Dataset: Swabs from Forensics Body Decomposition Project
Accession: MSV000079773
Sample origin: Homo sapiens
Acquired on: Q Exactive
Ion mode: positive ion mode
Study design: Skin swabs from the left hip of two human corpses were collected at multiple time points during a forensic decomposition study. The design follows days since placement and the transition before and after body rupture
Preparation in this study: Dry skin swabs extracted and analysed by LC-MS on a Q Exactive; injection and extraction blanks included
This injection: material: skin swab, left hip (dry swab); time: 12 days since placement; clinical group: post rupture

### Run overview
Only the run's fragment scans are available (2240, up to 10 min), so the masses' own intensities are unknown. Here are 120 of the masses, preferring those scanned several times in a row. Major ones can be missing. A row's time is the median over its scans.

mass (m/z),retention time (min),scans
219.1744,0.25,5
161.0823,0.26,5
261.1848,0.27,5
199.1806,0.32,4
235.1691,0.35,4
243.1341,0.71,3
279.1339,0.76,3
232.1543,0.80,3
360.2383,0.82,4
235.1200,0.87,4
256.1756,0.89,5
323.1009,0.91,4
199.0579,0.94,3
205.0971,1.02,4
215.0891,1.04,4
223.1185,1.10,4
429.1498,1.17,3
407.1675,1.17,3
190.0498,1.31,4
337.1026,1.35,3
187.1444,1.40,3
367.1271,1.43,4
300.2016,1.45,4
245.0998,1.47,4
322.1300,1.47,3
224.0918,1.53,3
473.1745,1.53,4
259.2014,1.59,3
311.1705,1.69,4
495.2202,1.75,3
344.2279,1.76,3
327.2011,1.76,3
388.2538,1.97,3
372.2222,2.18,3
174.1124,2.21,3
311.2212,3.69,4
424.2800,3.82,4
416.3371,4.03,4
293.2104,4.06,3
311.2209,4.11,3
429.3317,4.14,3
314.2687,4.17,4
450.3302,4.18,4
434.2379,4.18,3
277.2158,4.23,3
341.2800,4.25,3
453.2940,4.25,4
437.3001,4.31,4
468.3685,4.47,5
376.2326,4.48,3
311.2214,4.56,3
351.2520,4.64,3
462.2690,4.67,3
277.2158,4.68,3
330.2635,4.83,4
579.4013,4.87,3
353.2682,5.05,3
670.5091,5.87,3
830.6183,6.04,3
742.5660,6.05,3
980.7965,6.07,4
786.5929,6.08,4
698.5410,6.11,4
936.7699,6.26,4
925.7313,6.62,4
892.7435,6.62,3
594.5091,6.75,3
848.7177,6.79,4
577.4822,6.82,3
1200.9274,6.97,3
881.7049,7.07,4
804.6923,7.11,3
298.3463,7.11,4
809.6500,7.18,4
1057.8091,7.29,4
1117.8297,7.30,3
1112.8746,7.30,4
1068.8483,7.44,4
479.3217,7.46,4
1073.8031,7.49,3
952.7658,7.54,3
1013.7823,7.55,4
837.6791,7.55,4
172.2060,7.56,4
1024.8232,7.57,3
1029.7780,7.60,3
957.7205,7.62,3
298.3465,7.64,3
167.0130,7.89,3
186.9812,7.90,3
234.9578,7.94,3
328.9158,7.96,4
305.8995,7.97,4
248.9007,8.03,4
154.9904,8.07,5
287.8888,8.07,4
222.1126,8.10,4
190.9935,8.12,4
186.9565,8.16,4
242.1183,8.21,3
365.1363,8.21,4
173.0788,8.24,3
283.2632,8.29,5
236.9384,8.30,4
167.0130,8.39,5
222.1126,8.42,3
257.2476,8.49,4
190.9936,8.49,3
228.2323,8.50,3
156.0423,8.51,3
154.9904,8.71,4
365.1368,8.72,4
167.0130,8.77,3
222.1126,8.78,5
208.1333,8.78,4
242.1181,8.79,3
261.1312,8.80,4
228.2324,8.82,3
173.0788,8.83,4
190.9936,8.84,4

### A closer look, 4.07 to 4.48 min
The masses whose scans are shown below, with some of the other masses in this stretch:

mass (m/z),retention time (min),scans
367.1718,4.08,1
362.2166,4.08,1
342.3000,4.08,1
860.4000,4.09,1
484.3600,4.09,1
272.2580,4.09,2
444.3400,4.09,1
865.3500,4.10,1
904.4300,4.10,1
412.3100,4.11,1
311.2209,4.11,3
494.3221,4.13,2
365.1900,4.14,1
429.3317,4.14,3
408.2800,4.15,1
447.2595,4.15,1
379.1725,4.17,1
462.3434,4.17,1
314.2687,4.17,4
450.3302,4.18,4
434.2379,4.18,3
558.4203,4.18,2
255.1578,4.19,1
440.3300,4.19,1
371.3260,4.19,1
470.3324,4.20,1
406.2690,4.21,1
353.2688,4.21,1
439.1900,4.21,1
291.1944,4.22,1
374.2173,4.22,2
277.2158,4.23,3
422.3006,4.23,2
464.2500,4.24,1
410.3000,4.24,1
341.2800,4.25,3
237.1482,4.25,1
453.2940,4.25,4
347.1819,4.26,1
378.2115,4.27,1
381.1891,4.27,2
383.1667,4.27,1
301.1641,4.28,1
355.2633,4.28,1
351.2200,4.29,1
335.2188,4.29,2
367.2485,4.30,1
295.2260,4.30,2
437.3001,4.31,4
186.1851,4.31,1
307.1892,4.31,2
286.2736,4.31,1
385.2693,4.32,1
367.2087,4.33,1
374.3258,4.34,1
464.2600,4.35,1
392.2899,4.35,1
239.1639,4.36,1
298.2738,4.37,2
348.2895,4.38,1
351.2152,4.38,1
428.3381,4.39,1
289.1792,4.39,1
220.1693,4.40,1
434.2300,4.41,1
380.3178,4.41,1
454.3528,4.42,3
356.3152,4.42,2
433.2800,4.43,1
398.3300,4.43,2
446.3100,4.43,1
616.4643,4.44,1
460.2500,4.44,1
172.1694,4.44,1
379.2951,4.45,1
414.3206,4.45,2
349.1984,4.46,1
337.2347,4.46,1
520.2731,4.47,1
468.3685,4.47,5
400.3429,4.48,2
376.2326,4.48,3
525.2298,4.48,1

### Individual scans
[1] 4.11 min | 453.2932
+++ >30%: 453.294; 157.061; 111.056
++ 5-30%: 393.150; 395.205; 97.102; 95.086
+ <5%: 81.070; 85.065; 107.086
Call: Best ion formula, uncertain: C24H41N2O6+. Confidence 0.76.
Peak assignments: 453.294 C24H41N2O6+ (precursor) | 157.061 C6H9N2O3+ | 111.056 C5H7N2O+ | 107.086 C8H11+ | 97.102 C7H13+ | 95.086 C7H11+ | 85.065 C5H9O+ | 81.070 C6H9+

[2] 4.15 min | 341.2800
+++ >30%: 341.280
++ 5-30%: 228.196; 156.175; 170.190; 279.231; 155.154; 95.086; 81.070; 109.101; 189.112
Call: Likely formula C19H36N2O3 ([M+H]+, ion C19H37N2O3+). Confidence 0.77.
Peak assignments: 341.280 C19H37N2O3+ (precursor) | 279.231 C18H31O2+ (loss of CH6N2O) | 228.196 C13H26NO2+ | 170.190 C11H24N+ | 156.175 C10H22N+ | 155.154 C9H19N2+ | 109.101 C8H13+ | 95.086 C7H11+ | 81.070 C6H9+

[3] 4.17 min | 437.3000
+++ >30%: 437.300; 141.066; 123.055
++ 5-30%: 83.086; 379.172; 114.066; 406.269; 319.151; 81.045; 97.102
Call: Likely formula C24H40N2O5 ([M+H]+, ion C24H41N2O5+). Confidence 0.74.
Peak assignments: 437.300 C24H41N2O5+ (precursor) | 141.066 C6H9N2O2+ | 123.055 C6H7N2O+ | 97.102 C7H13+ | 83.086 C6H11+ | 81.045 C4H5N2+

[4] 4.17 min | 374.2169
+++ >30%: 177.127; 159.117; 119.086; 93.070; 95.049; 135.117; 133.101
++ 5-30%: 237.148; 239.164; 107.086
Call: Likely formula C18H28O7 ([M+NH4]+, ion C18H32NO7+). Confidence 0.97.
Peak assignments: 239.164 C14H23O3+ | 237.148 C14H21O3+ | 177.127 C12H17O+ | 159.117 C12H15+ | 135.117 C10H15+ | 119.086 C9H11+ | 107.086 C8H11+ | 95.049 C6H7O+ | 93.070 C7H9+

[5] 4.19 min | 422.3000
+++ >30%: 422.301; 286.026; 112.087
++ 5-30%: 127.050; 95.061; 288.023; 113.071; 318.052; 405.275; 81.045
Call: Composition C23H40N3O4+; not identified further. Confidence 0.98.
Peak assignments: 422.301 C23H40N3O4+ (precursor) | 405.275 C23H37N2O4+ (loss of NH3) | 127.050 C5H7N2O2+ | 113.071 C5H9N2O+ | 112.087 C5H10N3+ | 95.061 C5H7N2+ | 81.045 C4H5N2+

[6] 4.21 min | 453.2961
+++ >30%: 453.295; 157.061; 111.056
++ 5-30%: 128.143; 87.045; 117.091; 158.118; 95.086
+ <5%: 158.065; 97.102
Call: Best ion formula, uncertain: C24H41N2O6+. Confidence 0.76.
Peak assignments: 453.295 C24H41N2O6+ (precursor) | 158.118 C8H16NO2+ | 157.061 C6H9N2O3+ | 128.143 C8H18N+ | 117.091 C6H13O2+ | 111.056 C5H7N2O+ | 97.102 C7H13+ | 95.086 C7H11+ | 87.045 C4H7O2+

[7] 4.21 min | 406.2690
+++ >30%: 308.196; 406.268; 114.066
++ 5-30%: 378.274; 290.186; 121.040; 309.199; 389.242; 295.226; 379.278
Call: Best ion formula, uncertain: C22H36N3O4+. Confidence 0.63.
Peak assignments: 406.268 C22H36N3O4+ (precursor) | 389.242 C22H33N2O4+ (loss of NH3) | 378.274 C21H36N3O3+ (loss of CO) | 308.196 C16H26N3O3+ (loss of C6H10O) | 295.226 C18H31O3+ | 290.186 C16H24N3O2+ | 121.040 C6H5N2O+ | 114.066 C4H8N3O+

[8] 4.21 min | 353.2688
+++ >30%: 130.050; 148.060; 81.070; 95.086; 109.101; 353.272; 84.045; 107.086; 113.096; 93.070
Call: Fragments with one fitting formula: 130.050 C5H8NO3+, 109.101 C8H13+, 107.086 C8H11+, 95.086 C7H11+, 93.070 C7H9+, 84.045 C4H6NO+, 81.070 C6H9+. Possible markers: 84.045 (glutamate or glutamine fragment).

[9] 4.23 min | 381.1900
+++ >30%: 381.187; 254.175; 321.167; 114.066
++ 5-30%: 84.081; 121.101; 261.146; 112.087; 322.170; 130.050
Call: Fragments with one fitting formula: 130.050 C5H8NO3+, 121.101 C9H13+, 84.081 C5H10N+. Possible markers: 84.081 (lysine or pipecolate immonium).

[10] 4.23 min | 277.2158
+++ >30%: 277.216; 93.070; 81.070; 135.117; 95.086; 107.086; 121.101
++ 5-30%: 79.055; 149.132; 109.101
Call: Composition C18H29O2+; not identified further. Confidence 1.00.
Peak assignments: 277.216 C18H29O2+ (precursor) | 149.132 C11H17+ | 135.117 C10H15+ | 121.101 C9H13+ | 109.101 C8H13+ | 107.086 C8H11+ | 95.086 C7H11+ | 93.070 C7H9+ | 81.070 C6H9+ | 79.055 C6H7+

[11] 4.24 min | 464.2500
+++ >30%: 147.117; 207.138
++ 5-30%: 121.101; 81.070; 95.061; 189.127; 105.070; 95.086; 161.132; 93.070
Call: Likely formula C21H34O10 ([M+NH4]+, ion C21H38NO10+). This scan alone may not settle the call. Confidence 0.79.
Peak assignments: 207.138 C13H19O2+ | 189.127 C13H17O+ | 161.132 C12H17+ | 147.117 C11H15+ | 121.101 C9H13+ | 105.070 C8H9+ | 95.086 C7H11+ | 93.070 C7H9+ | 81.070 C6H9+

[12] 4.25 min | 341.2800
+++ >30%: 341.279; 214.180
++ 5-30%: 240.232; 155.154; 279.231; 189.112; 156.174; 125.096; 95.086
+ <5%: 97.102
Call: Best ion formula, uncertain: C19H37N2O3+. This scan alone may not settle the call. Confidence 0.72.
Peak assignments: 341.279 C19H37N2O3+ (precursor) | 279.231 C18H31O2+ (loss of CH6N2O) | 240.232 C15H30NO+ | 214.180 C12H24NO2+ | 156.174 C10H22N+ | 155.154 C9H19N2+ | 125.096 C8H13O+ | 97.102 C7H13+ | 95.086 C7H11+

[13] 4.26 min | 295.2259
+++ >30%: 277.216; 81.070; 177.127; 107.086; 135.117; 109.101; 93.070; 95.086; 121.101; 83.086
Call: Composition C18H31O3+; not identified further. Confidence 1.00.
Peak assignments: 277.216 C18H29O2+ (loss of H2O) | 177.127 C12H17O+ | 135.117 C10H15+ | 121.101 C9H13+ | 109.101 C8H13+ | 107.086 C8H11+ | 95.086 C7H11+ | 93.070 C7H9+ | 83.086 C6H11+ | 81.070 C6H9+

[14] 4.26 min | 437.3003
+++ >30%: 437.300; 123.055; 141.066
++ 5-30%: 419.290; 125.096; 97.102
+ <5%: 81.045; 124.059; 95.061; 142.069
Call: Likely formula C24H40N2O5 ([M+H]+, ion C24H41N2O5+). Confidence 0.76.
Peak assignments: 437.300 C24H41N2O5+ (precursor) | 419.290 C24H39N2O4+ (loss of H2O) | 141.066 C6H9N2O2+ | 125.096 C8H13O+ | 123.055 C6H7N2O+ | 97.102 C7H13+ | 95.061 C5H7N2+ | 81.045 C4H5N2+

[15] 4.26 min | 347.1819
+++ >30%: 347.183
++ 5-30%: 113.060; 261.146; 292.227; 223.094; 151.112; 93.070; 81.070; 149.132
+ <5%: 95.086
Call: Fragments with one fitting formula: 149.132 C11H17+, 95.086 C7H11+, 93.070 C7H9+, 81.070 C6H9+.

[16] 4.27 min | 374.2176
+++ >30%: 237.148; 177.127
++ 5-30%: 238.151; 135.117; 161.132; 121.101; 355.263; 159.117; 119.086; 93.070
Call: Likely formula C18H28O7 ([M+NH4]+, ion C18H32NO7+). Confidence 0.94.
Peak assignments: 237.148 C14H21O3+ | 177.127 C12H17O+ | 161.132 C12H17+ | 159.117 C12H15+ | 135.117 C10H15+ | 121.101 C9H13+ | 119.086 C9H11+ | 93.070 C7H9+

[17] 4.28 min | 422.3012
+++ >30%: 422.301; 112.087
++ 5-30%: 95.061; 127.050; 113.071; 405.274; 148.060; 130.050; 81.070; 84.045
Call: Composition C23H40N3O4+; not identified further. Confidence 0.98.
Peak assignments: 422.301 C23H40N3O4+ (precursor) | 405.274 C23H37N2O4+ (loss of NH3) | 148.060 C5H10NO4+ | 130.050 C5H8NO3+ | 127.050 C5H7N2O2+ | 113.071 C5H9N2O+ | 112.087 C5H10N3+ | 95.061 C5H7N2+ | 84.045 C4H6NO+ | 81.070 C6H9+

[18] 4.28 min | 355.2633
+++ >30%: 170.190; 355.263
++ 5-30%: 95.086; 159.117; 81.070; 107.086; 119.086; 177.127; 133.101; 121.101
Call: Best ion formula, uncertain: C24H35O2+. Confidence 0.86.
Peak assignments: 355.263 C24H35O2+ (precursor) | 177.127 C12H17O+ | 159.117 C12H15+ | 121.101 C9H13+ | 119.086 C9H11+ | 107.086 C8H11+ | 95.086 C7H11+ | 81.070 C6H9+

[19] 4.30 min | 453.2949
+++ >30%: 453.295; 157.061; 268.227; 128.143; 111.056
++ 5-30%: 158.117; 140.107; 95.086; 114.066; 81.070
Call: Best ion formula, uncertain: C24H41N2O6+. Confidence 0.76.
Peak assignments: 453.295 C24H41N2O6+ (precursor) | 268.227 C16H30NO2+ | 158.117 C8H16NO2+ | 157.061 C6H9N2O3+ | 140.107 C8H14NO+ | 128.143 C8H18N+ | 111.056 C5H7N2O+ | 95.086 C7H11+ | 81.070 C6H9+

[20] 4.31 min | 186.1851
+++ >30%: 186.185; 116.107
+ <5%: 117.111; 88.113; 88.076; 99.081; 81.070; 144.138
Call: Likely formula C11H23NO ([M+H]+, ion C11H24NO+). Confidence 0.73.
Peak assignments: 186.185 C11H24NO+ (precursor) | 116.107 C6H14NO+ (loss of C5H10)

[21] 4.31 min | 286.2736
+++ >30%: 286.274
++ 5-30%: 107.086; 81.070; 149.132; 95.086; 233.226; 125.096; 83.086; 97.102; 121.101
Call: Composition C17H36NO2+; not identified further. Confidence 1.00.
Peak assignments: 286.274 C17H36NO2+ (precursor) | 233.226 C17H29+ (loss of 2 H2O + NH3) | 149.132 C11H17+ | 125.096 C8H13O+ | 121.101 C9H13+ | 107.086 C8H11+ | 97.102 C7H13+ | 95.086 C7H11+ | 83.086 C6H11+ | 81.070 C6H9+

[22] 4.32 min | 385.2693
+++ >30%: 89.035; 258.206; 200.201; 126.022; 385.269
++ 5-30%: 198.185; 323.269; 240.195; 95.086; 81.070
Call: Best ion formula, uncertain: C23H38NaO3+. This spectrum alone may not be enough to confirm it.

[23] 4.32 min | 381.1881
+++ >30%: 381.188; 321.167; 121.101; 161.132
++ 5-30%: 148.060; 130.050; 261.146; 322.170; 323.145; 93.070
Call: Likely formula C18H30O7 ([M+Na]+, ion C18H30NaO7+). Confidence 0.96.
Peak assignments: 381.188 C18H30NaO7+ (precursor) | 323.145 C15H24NaO6+ (loss of C3H6O) | 321.167 C16H26NaO5+ (loss of C2H4O2) | 261.146 C14H22NaO3+ | 161.132 C12H17+ | 121.101 C9H13+ | 93.070 C7H9+

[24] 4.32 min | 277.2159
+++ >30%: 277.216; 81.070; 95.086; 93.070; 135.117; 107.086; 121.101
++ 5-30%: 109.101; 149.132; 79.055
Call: FA 18:4, C18H28O2, [M+H]+ (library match). (fatty acid).
Peak assignments: 277.216 C18H29O2+ (precursor) | 149.132 C11H17+ | 135.117 C10H15+ | 121.101 C9H13+ | 109.101 C8H13+ | 107.086 C8H11+ | 95.086 C7H11+ | 93.070 C7H9+ | 81.070 C6H9+ | 79.055 C6H7+

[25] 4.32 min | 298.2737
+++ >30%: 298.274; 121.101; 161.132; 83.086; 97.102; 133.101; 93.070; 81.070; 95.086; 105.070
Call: Composition C18H36NO2+; not identified further. Confidence 1.00.
Peak assignments: 298.274 C18H36NO2+ (precursor) | 161.132 C12H17+ | 121.101 C9H13+ | 105.070 C8H9+ | 97.102 C7H13+ | 95.086 C7H11+ | 93.070 C7H9+ | 83.086 C6H11+ | 81.070 C6H9+

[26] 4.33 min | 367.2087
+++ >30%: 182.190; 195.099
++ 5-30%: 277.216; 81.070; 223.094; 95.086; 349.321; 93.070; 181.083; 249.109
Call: Best ion formula, uncertain: C18H32NaO6+. This scan alone may not settle the call. Confidence 0.79.
Peak assignments: 249.109 C12H18NaO4+ | 223.094 C10H16NaO4+ | 195.099 C9H16NaO3+ | 181.083 C8H14NaO3+ | 95.086 C7H11+ | 93.070 C7H9+ | 81.070 C6H9+

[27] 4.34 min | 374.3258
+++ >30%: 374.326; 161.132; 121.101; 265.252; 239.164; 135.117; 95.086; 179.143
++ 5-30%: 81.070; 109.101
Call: Composition C21H44NO4+; not identified further. Confidence 1.00.
Peak assignments: 374.326 C21H44NO4+ (precursor) | 265.252 C18H33O+ | 179.143 C12H19O+ | 161.132 C12H17+ | 135.117 C10H15+ | 121.101 C9H13+ | 109.101 C8H13+ | 95.086 C7H11+ | 81.070 C6H9+

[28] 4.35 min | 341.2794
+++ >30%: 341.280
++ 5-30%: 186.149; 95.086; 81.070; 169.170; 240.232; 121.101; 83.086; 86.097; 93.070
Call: Best ion formula, uncertain: C19H37N2O3+. This scan alone may not settle the call. Confidence 0.73.
Peak assignments: 341.280 C19H37N2O3+ (precursor) | 240.232 C15H30NO+ | 186.149 C10H20NO2+ | 169.170 C10H21N2+ | 121.101 C9H13+ | 95.086 C7H11+ | 93.070 C7H9+ | 86.097 C5H12N+ | 83.086 C6H11+ | 81.070 C6H9+

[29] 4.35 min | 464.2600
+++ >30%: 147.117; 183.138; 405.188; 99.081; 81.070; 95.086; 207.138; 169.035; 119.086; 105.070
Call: Losses from the precursor: C3H9N to 405.188. Fragments with one fitting formula: 147.117 C11H15+, 119.086 C9H11+, 105.070 C8H9+, 95.086 C7H11+, 81.070 C6H9+.

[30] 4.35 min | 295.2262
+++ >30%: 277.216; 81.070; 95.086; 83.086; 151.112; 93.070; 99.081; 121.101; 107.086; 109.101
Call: Composition C18H31O3+; not identified further. Confidence 1.00.
Peak assignments: 277.216 C18H29O2+ (loss of H2O) | 151.112 C10H15O+ | 121.101 C9H13+ | 109.101 C8H13+ | 107.086 C8H11+ | 99.081 C6H11O+ | 95.086 C7H11+ | 93.070 C7H9+ | 83.086 C6H11+ | 81.070 C6H9+

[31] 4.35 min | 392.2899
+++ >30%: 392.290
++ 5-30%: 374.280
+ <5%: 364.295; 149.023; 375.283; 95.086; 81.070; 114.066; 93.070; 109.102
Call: Best ion formula, uncertain: C22H38N3O3+. Confidence 0.76.
Peak assignments: 392.290 C22H38N3O3+ (precursor) | 374.280 C22H36N3O2+ (loss of H2O) | 364.295 C21H38N3O2+ (loss of CO) | 149.023 C8H5O3+ | 114.066 C4H8N3O+ | 109.102 C8H13+ | 95.086 C7H11+ | 93.070 C7H9+ | 81.070 C6H9+

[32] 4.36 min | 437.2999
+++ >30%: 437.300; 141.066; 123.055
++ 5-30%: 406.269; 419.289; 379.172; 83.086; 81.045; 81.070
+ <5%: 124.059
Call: Likely formula C24H40N2O5 ([M+H]+, ion C24H41N2O5+). Confidence 0.75.
Peak assignments: 437.300 C24H41N2O5+ (precursor) | 419.289 C24H39N2O4+ (loss of H2O) | 141.066 C6H9N2O2+ | 123.055 C6H7N2O+ | 83.086 C6H11+ | 81.070 C6H9+ | 81.045 C4H5N2+

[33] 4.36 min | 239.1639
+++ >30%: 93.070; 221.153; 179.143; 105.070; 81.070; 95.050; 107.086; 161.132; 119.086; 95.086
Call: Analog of 8-[3-oxo-2-[(E)-pent-2-enyl]cyclopenten-1-yl]octanoic acid (CCC=CCC1=C(CCCCCCCC(=O)O)CCC1=O); mass difference -54.0470, -C4H6. (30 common, 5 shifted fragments) Formula C14H22O3, [M+H]+. Treat the relationship as a lead only.
Peak assignments: 221.153 C14H21O2+ (loss of H2O) | 119.086 C9H11+ | 107.086 C8H11+ | 105.070 C8H9+ | 95.086 C7H11+ | 95.050 C6H7O+ | 93.070 C7H9+ | 81.070 C6H9+

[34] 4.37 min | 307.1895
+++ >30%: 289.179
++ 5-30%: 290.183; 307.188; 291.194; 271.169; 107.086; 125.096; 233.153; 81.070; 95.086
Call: Likely the lipid FA 18:5;O2 (C18H26O4, [M+H]+). Confidence 0.76.
Peak assignments: 307.188 C18H27O4+ (precursor) | 289.179 C18H25O3+ (loss of H2O) | 271.169 C18H23O2+ (loss of 2 H2O) | 233.153 C15H21O2+ (loss of C3H6O2) | 125.096 C8H13O+ | 107.086 C8H11+ | 95.086 C7H11+ | 81.070 C6H9+

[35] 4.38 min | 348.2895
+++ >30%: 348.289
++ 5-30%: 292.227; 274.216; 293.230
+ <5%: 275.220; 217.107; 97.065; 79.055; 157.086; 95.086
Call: Composition C22H38NO2+; not identified further. Confidence 1.00.
Peak assignments: 348.289 C22H38NO2+ (precursor) | 292.227 C18H30NO2+ (loss of C4H8) | 274.216 C18H28NO+ (loss of C4H10O) | 97.065 C6H9O+ | 95.086 C7H11+ | 79.055 C6H7+

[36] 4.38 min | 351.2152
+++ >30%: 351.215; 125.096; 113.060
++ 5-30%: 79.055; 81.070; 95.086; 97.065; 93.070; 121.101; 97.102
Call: Level 3: related to FA 18:4;O, with +C2H2O2 (+58.0055 Da). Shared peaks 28, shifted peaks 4. Ion C20H31O5+, neutral C20H30O5. Treat the relationship as a lead only.
Peak assignments: 351.215 C20H31O5+ (precursor) | 125.096 C8H13O+ | 121.101 C9H13+ | 113.060 C6H9O2+ | 97.102 C7H13+ | 97.065 C6H9O+ | 95.086 C7H11+ | 93.070 C7H9+ | 81.070 C6H9+ | 79.055 C6H7+

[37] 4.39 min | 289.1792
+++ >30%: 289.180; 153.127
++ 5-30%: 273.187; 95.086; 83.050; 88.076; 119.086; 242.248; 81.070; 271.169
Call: Appears at about the same time as scan 34, and together they fit one molecule, C18H26O4, as [M+H]+ there and [M+H-H2O]+ here. That would make the ion C18H25O3+.
Peak assignments: 289.180 C18H25O3+ (precursor) | 271.169 C18H23O2+ (loss of H2O) | 153.127 C10H17O+ | 119.086 C9H11+ | 95.086 C7H11+ | 83.050 C5H7O+ | 81.070 C6H9+

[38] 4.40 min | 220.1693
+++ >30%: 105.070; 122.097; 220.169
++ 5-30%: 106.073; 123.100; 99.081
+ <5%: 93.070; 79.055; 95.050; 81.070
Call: Likely formula C14H21NO ([M+H]+, ion C14H22NO+). Confidence 0.99. Class: Fatty Acyls.
Peak assignments: 220.169 C14H22NO+ (precursor) | 122.097 C8H12N+ (loss of C6H10O) | 105.070 C8H9+ | 99.081 C6H11O+ | 93.070 C7H9+
Chance of each structure for C14H21NO [M+H]+: 13% Phenylethylamide 219.2, CCCCCC(=O)NCCc1ccccc1 | 87% other

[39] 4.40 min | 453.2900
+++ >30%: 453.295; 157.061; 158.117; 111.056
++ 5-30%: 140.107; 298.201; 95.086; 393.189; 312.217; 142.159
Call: Fragments with one fitting formula: 157.061 C6H9N2O3+, 142.159 C9H20N+, 111.056 C5H7N2O+, 95.086 C7H11+.

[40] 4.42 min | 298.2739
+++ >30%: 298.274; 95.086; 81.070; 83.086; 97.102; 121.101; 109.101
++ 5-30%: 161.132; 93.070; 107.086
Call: Composition C18H36NO2+; not identified further. Confidence 1.00. Class: Fatty Acyls.
Peak assignments: 298.274 C18H36NO2+ (precursor) | 161.132 C12H17+ | 121.101 C9H13+ | 109.101 C8H13+ | 107.086 C8H11+ | 97.102 C7H13+ | 95.086 C7H11+ | 93.070 C7H9+ | 83.086 C6H11+ | 81.070 C6H9+
Chance of each structure for C18H35NO2 [M+H]+: 17% CCCCCCCCCC(=O)CCCCCCCC(N)=O (in silico) | 4% 8-(3-octyloxiran-2-yl)octanamide, CCCCCCCCC1OC1CCCCCCCC(N)=O | 79% other

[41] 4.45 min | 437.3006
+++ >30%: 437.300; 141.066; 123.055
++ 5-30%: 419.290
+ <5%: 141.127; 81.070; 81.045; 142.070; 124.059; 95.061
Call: Likely formula C24H40N2O5 ([M+H]+, ion C24H41N2O5+). Confidence 0.76.
Peak assignments: 437.300 C24H41N2O5+ (precursor) | 419.290 C24H39N2O4+ (loss of H2O) | 141.127 C9H17O+ | 141.066 C6H9N2O2+ | 123.055 C6H7N2O+ | 95.061 C5H7N2+ | 81.070 C6H9+ | 81.045 C4H5N2+

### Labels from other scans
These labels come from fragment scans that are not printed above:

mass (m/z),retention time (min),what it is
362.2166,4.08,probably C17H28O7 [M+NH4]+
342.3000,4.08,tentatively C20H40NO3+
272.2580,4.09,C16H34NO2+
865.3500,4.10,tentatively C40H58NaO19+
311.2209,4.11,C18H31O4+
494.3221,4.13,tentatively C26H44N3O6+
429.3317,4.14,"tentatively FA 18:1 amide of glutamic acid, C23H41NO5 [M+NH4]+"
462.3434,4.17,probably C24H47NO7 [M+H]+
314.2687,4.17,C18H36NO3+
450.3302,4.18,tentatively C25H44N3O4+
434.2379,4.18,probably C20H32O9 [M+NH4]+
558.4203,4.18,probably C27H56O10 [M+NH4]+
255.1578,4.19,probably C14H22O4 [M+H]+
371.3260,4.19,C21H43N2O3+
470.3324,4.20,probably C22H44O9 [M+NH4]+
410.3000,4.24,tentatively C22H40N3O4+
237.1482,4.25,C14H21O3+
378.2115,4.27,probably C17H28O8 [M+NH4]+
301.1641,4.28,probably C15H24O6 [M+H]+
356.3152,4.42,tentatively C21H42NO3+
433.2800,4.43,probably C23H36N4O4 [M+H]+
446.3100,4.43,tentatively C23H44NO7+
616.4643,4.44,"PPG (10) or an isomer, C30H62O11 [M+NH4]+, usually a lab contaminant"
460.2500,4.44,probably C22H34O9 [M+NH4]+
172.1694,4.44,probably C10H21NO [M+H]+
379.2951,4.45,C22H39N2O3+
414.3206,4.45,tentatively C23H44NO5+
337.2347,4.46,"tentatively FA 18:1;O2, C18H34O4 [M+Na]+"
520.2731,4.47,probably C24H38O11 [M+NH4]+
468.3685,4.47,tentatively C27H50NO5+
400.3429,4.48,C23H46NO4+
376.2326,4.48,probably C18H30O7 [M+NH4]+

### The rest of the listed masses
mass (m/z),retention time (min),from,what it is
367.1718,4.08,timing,probably [M+Na]+ of the molecule that gives 362.2166 (C17H28O7)
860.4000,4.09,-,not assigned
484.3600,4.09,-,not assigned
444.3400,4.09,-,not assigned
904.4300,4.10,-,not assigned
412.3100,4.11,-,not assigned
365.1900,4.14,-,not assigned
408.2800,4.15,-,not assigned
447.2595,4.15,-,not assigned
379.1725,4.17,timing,probably [M+Na]+ of the molecule that gives 374.2173 (C18H28O7)
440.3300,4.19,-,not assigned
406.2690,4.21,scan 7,tentatively C22H36N3O4+
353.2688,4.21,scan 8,not assigned
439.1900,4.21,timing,probably [M+Na]+ of the molecule that gives 434.2379 (C20H32O9)
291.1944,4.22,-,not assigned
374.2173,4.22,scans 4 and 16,probably C18H28O7 [M+NH4]+
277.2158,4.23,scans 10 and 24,"putatively FA 18:4, C18H28O2 [M+H]+"
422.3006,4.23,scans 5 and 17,C23H40N3O4+
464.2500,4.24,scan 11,probably C21H34O10 [M+NH4]+
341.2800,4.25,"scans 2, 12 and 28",probably C19H36N2O3 [M+H]+
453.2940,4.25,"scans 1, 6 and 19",tentatively C24H41N2O6+
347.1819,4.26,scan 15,not assigned
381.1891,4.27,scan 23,probably C18H30O7 [M+Na]+
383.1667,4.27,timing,probably [M+Na]+ of the molecule that gives 378.2115 (C17H28O8)
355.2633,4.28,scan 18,tentatively C24H35O2+
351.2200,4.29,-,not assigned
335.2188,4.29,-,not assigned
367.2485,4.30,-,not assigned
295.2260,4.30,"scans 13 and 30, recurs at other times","C18H31O3+ (perhaps background, or a peak's tail)"
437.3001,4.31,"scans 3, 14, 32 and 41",probably C24H40N2O5 [M+H]+
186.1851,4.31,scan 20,probably C11H23NO [M+H]+
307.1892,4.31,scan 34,"likely FA 18:5;O2, C18H26O4 [M+H]+"
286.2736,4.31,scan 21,C17H36NO2+
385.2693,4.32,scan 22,tentatively C23H38NaO3+
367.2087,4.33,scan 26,tentatively C18H32NaO6+
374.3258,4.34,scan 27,C21H44NO4+
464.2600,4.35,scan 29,not assigned
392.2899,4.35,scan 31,tentatively C22H38N3O3+
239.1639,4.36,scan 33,probably C14H22O3 [M+H]+
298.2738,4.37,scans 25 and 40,C18H36NO2+
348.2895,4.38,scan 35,C22H38NO2+
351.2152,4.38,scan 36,C20H31O5+
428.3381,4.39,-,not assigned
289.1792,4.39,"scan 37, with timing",probably [M+H-H2O]+ of the molecule that gives 307.1892 (likely FA 18:5;O2)
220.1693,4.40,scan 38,probably C14H21NO [M+H]+
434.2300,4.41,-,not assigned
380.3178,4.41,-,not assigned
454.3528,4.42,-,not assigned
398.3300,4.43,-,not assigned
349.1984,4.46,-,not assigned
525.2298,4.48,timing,probably [M+Na]+ of the molecule that gives 520.2731 (C24H38O11)

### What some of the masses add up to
- At 4.08 min, 2 masses probably come from one molecule, C17H28O7: 362.2166 [M+NH4]+ and 367.1718 [M+Na]+.
- At 4.18 min, 2 masses probably come from one molecule, C20H32O9: 434.2379 [M+NH4]+ and 439.1900 [M+Na]+.
- At 4.22 min, 2 masses probably come from one molecule, C18H28O7: 374.2173 [M+NH4]+ and 379.1725 [M+Na]+.
- At 4.27 min, 2 masses probably come from one molecule, C17H28O8: 378.2115 [M+NH4]+ and 383.1667 [M+Na]+.
- At 4.31 min, 2 masses probably come from one molecule, likely FA 18:5;O2 (C18H26O4): 307.1892 [M+H]+ and 289.1792 [M+H-H2O]+.
- At 4.47 min, 2 masses probably come from one molecule, C24H38O11: 520.2731 [M+NH4]+ and 525.2298 [M+Na]+.